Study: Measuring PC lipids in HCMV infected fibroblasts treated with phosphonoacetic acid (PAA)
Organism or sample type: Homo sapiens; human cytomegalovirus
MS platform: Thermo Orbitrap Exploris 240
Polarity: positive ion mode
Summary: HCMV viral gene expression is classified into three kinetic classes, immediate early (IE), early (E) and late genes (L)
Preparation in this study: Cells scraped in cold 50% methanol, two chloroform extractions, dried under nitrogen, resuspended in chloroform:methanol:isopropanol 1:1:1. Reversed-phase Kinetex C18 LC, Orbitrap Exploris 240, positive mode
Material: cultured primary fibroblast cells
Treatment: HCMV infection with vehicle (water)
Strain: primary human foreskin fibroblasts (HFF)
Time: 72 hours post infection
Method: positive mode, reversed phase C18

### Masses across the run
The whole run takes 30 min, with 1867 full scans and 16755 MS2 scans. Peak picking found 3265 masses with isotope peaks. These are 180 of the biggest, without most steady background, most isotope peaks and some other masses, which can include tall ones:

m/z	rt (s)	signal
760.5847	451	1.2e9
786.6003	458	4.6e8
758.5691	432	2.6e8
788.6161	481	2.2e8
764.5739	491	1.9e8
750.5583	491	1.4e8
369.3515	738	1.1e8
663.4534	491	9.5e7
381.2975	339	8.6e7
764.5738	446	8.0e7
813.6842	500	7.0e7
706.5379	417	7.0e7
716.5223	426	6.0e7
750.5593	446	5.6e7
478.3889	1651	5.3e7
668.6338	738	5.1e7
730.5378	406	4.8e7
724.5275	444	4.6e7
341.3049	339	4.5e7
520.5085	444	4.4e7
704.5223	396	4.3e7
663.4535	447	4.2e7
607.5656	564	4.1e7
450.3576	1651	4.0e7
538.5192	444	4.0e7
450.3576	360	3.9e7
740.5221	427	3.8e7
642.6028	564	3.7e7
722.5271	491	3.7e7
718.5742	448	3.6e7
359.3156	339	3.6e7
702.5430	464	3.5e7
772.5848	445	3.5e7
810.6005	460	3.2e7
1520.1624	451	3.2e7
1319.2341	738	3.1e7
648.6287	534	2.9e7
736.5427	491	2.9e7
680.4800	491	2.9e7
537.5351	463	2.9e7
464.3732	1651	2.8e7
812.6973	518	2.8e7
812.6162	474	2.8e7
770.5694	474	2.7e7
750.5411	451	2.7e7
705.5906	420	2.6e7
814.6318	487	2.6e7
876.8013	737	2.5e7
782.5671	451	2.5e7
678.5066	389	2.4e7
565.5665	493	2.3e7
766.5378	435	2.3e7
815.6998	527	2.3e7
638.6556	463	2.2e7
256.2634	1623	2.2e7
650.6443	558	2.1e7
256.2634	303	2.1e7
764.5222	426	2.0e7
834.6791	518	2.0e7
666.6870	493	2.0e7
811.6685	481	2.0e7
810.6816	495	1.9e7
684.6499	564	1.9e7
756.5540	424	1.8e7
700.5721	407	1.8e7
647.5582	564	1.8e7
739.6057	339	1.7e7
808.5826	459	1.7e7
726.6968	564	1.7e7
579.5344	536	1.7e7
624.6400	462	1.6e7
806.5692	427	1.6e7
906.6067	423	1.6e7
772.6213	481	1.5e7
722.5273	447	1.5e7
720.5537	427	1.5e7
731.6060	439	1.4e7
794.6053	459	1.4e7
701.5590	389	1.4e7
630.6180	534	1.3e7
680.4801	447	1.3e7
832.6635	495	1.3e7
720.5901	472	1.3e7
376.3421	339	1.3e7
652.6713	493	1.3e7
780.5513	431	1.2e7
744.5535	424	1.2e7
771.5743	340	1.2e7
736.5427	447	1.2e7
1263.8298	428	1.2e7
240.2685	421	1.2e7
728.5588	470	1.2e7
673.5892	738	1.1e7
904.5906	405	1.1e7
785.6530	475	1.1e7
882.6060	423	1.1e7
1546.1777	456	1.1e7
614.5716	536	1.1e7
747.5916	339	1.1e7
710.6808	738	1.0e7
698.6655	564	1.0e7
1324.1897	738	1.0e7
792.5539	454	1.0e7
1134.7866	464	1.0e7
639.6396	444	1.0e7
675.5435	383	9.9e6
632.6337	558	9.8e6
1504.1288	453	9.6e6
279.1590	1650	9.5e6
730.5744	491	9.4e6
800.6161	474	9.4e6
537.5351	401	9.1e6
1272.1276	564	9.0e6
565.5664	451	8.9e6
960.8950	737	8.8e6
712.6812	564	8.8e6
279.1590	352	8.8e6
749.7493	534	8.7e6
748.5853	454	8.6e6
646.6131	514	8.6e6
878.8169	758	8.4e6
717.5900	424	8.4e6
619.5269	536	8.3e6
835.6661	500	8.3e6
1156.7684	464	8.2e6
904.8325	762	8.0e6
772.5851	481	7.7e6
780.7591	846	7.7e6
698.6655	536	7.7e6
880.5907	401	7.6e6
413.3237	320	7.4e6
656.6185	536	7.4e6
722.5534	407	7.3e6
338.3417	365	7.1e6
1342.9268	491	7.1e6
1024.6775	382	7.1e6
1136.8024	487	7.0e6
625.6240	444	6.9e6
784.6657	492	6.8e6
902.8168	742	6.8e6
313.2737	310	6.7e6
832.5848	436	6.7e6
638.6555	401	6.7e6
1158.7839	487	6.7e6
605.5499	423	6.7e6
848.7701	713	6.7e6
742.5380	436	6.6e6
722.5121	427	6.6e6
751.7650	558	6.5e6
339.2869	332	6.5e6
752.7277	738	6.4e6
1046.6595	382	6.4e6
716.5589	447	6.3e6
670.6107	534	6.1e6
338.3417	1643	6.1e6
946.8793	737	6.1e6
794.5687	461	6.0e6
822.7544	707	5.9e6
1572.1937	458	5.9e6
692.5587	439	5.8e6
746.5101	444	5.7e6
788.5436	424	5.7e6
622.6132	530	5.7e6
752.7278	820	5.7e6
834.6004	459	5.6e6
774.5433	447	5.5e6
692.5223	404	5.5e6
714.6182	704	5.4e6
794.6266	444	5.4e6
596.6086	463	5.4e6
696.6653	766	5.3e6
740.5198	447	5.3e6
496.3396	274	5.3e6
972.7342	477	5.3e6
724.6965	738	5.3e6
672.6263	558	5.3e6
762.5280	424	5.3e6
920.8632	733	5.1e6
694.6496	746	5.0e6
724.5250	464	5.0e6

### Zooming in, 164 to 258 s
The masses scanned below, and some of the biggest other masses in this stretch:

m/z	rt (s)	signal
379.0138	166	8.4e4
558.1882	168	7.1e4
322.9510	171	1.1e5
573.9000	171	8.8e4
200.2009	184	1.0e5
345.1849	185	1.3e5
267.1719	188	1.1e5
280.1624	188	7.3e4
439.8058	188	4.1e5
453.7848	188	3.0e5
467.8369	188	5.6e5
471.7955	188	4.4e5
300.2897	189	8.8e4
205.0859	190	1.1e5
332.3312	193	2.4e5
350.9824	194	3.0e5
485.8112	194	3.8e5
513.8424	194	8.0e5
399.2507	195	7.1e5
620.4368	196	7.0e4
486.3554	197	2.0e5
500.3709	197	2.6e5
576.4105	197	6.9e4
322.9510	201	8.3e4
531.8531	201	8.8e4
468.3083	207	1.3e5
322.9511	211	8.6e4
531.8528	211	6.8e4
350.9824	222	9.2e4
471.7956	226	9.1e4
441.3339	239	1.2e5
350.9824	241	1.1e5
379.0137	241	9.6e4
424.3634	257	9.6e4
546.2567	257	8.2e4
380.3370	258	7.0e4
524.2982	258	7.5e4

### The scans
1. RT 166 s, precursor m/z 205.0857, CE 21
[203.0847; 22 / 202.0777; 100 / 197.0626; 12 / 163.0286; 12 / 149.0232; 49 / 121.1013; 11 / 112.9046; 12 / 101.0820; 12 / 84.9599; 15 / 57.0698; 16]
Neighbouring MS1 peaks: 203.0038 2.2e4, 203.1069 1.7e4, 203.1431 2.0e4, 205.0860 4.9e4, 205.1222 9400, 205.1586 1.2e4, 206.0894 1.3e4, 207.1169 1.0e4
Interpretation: Tentative composition C12H13O3+.

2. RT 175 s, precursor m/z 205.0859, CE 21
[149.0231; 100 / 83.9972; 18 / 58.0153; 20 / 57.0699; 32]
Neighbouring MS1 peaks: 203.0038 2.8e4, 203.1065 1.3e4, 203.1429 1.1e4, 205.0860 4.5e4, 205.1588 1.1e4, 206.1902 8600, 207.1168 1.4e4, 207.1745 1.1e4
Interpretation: The ion is C12H13O3+.
Assigned peaks: m/z 149.0231 C8H5O3+ (loss of C4H8); m/z 57.0699 C4H9+

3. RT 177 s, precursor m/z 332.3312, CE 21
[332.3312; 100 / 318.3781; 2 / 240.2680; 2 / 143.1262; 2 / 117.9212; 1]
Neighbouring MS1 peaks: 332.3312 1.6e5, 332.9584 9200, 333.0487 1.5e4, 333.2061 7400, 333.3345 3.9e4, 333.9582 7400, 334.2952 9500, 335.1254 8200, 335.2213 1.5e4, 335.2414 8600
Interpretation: Likely Benzyl-dimethyl-tetradecylammonium, CCCCCCCCCCCCCC[N+](C)(C)Cc1ccccc1 or a close isomer (C23H42N, [M]+).

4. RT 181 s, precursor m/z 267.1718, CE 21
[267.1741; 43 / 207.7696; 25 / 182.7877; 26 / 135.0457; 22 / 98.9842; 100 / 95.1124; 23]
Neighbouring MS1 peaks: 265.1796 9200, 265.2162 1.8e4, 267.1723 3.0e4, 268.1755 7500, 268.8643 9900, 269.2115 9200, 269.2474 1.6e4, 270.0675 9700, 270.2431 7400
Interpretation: Tentative composition C12H28O4P+. Likely class: Organic phosphoric acids and derivatives.
Assigned peaks: m/z 267.1741 precursor; m/z 98.9842 H4O4P+
Possible structures for C12H27O4P [M+H]+ (probability): Tributyl phosphate, CCCCOP(=O)(OCCCC)OCCCC 30%; not listed 70%

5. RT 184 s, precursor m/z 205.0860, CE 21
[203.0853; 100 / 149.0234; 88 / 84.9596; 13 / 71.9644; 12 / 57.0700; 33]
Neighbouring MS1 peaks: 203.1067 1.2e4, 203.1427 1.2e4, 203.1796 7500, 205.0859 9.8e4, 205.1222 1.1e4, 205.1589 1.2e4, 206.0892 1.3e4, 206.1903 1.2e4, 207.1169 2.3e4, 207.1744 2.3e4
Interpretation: Tentative composition C12H13O3+.

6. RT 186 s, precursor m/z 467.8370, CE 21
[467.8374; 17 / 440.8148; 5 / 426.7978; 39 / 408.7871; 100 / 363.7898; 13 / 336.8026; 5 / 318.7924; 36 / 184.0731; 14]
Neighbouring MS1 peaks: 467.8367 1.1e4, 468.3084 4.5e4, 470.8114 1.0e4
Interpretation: Likely inorganic or metal-containing ion. The spectrum may be mixed.

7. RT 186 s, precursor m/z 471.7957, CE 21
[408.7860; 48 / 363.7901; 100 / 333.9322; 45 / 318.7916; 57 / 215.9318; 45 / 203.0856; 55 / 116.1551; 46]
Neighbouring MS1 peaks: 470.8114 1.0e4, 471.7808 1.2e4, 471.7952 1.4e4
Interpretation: Likely inorganic or metal-containing ion.

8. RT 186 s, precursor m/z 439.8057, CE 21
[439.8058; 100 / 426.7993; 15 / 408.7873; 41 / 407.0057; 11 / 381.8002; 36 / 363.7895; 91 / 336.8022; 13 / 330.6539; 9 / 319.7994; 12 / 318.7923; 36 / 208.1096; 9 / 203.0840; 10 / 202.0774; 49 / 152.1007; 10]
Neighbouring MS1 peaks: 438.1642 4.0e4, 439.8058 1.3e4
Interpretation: Likely inorganic or metal-containing ion.

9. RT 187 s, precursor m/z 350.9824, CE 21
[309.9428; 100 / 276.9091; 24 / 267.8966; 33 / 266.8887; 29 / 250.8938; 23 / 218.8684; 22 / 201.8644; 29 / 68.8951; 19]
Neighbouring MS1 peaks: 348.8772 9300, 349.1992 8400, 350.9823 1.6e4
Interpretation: Likely inorganic or metal-containing ion.

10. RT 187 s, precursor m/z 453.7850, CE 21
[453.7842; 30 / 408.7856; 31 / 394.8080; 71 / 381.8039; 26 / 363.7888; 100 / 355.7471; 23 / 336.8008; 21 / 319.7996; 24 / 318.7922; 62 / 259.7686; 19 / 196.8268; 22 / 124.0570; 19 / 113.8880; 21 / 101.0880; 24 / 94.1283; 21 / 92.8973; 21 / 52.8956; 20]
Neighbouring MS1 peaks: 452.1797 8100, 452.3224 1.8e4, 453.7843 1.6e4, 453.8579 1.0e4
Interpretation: Likely inorganic or metal-containing ion.

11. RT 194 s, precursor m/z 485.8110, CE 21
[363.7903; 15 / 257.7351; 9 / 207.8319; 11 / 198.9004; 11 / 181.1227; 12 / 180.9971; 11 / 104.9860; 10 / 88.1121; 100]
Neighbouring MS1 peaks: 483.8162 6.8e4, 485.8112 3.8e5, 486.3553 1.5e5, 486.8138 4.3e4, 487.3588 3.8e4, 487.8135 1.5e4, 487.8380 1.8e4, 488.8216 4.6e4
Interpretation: Likely inorganic or metal-containing ion. A better scan would help confirm this.

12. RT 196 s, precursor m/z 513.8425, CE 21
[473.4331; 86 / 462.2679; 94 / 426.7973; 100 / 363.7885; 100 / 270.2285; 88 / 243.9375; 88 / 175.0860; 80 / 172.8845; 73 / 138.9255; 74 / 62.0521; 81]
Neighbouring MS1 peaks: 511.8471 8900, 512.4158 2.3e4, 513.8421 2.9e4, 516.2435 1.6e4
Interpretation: Likely inorganic or metal-containing ion. A better scan would help confirm this.

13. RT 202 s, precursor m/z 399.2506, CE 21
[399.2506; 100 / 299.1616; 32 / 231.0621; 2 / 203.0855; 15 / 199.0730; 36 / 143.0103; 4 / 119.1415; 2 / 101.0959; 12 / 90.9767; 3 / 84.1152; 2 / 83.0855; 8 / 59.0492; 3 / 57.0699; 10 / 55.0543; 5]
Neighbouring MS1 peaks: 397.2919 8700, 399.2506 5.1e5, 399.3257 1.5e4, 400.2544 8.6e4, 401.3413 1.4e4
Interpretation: [M+H]+ of Tri(butoxyethyl)phosphate (C18H39O7P); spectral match. CCCCOCCOP(=O)(OCCOCCCC)OCCOCCCC. (Organic acids and derivatives > Organic phosphoric acids and derivatives).
Assigned peaks: m/z 399.2506 precursor; m/z 299.1616 C12H28O6P+; m/z 199.0730 C6H16O5P+; m/z 143.0103 C2H8O5P+; m/z 101.0959 C6H13O+; m/z 83.0855 C6H11+; m/z 59.0492 C3H7O+; m/z 57.0699 C4H9+; m/z 55.0543 C4H7+

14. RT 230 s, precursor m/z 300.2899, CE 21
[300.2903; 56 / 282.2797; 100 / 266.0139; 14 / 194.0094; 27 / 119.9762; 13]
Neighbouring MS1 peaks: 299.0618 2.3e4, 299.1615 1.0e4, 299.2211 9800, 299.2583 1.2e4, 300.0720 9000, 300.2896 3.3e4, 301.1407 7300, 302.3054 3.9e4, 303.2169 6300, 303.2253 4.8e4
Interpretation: C18H38NO2+; most likely C18H37NO2 as [M+H]+. No structure assigned.
Assigned peaks: m/z 300.2903 precursor; m/z 282.2797 C18H36NO+ (loss of H2O)

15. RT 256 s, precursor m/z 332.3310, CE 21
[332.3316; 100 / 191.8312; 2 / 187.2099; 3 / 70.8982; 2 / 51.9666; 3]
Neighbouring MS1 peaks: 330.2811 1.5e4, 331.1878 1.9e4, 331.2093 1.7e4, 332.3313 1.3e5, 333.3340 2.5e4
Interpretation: Tentative composition C23H42N+.

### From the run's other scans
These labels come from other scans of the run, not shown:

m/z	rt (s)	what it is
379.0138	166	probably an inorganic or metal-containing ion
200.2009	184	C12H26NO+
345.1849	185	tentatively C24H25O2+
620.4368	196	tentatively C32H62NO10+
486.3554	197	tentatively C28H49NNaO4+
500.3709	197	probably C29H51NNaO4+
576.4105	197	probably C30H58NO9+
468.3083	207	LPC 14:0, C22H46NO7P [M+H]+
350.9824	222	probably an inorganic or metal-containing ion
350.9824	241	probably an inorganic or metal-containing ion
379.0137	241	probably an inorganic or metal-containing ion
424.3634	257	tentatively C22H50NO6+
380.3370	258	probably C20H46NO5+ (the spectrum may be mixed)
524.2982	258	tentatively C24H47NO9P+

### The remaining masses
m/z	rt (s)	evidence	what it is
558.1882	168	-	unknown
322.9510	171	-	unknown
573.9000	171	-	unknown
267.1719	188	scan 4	tentatively C12H28O4P+
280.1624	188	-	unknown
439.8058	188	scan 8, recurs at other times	probably an inorganic or metal-containing ion (perhaps background, or a peak's tail)
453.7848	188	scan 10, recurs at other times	probably an inorganic or metal-containing ion (perhaps background, or a peak's tail)
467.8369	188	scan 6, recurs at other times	probably an inorganic or metal-containing ion (perhaps background, or a peak's tail)
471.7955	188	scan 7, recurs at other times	probably an inorganic or metal-containing ion (perhaps background, or a peak's tail)
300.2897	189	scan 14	probably C18H37NO2 [M+H]+
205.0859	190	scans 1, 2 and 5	tentatively C12H13O3+
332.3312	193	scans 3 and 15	likely Benzyl-dimethyl-tetradecylammonium or an isomer, C23H42N [M]+, usually a lab contaminant
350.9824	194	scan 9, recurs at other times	probably an inorganic or metal-containing ion (perhaps background, or a peak's tail)
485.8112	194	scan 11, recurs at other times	probably an inorganic or metal-containing ion (perhaps background, or a peak's tail)
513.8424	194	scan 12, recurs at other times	probably an inorganic or metal-containing ion (perhaps background, or a peak's tail)
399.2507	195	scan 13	putatively Tri(butoxyethyl)phosphate, C18H39O7P [M+H]+, usually a lab contaminant
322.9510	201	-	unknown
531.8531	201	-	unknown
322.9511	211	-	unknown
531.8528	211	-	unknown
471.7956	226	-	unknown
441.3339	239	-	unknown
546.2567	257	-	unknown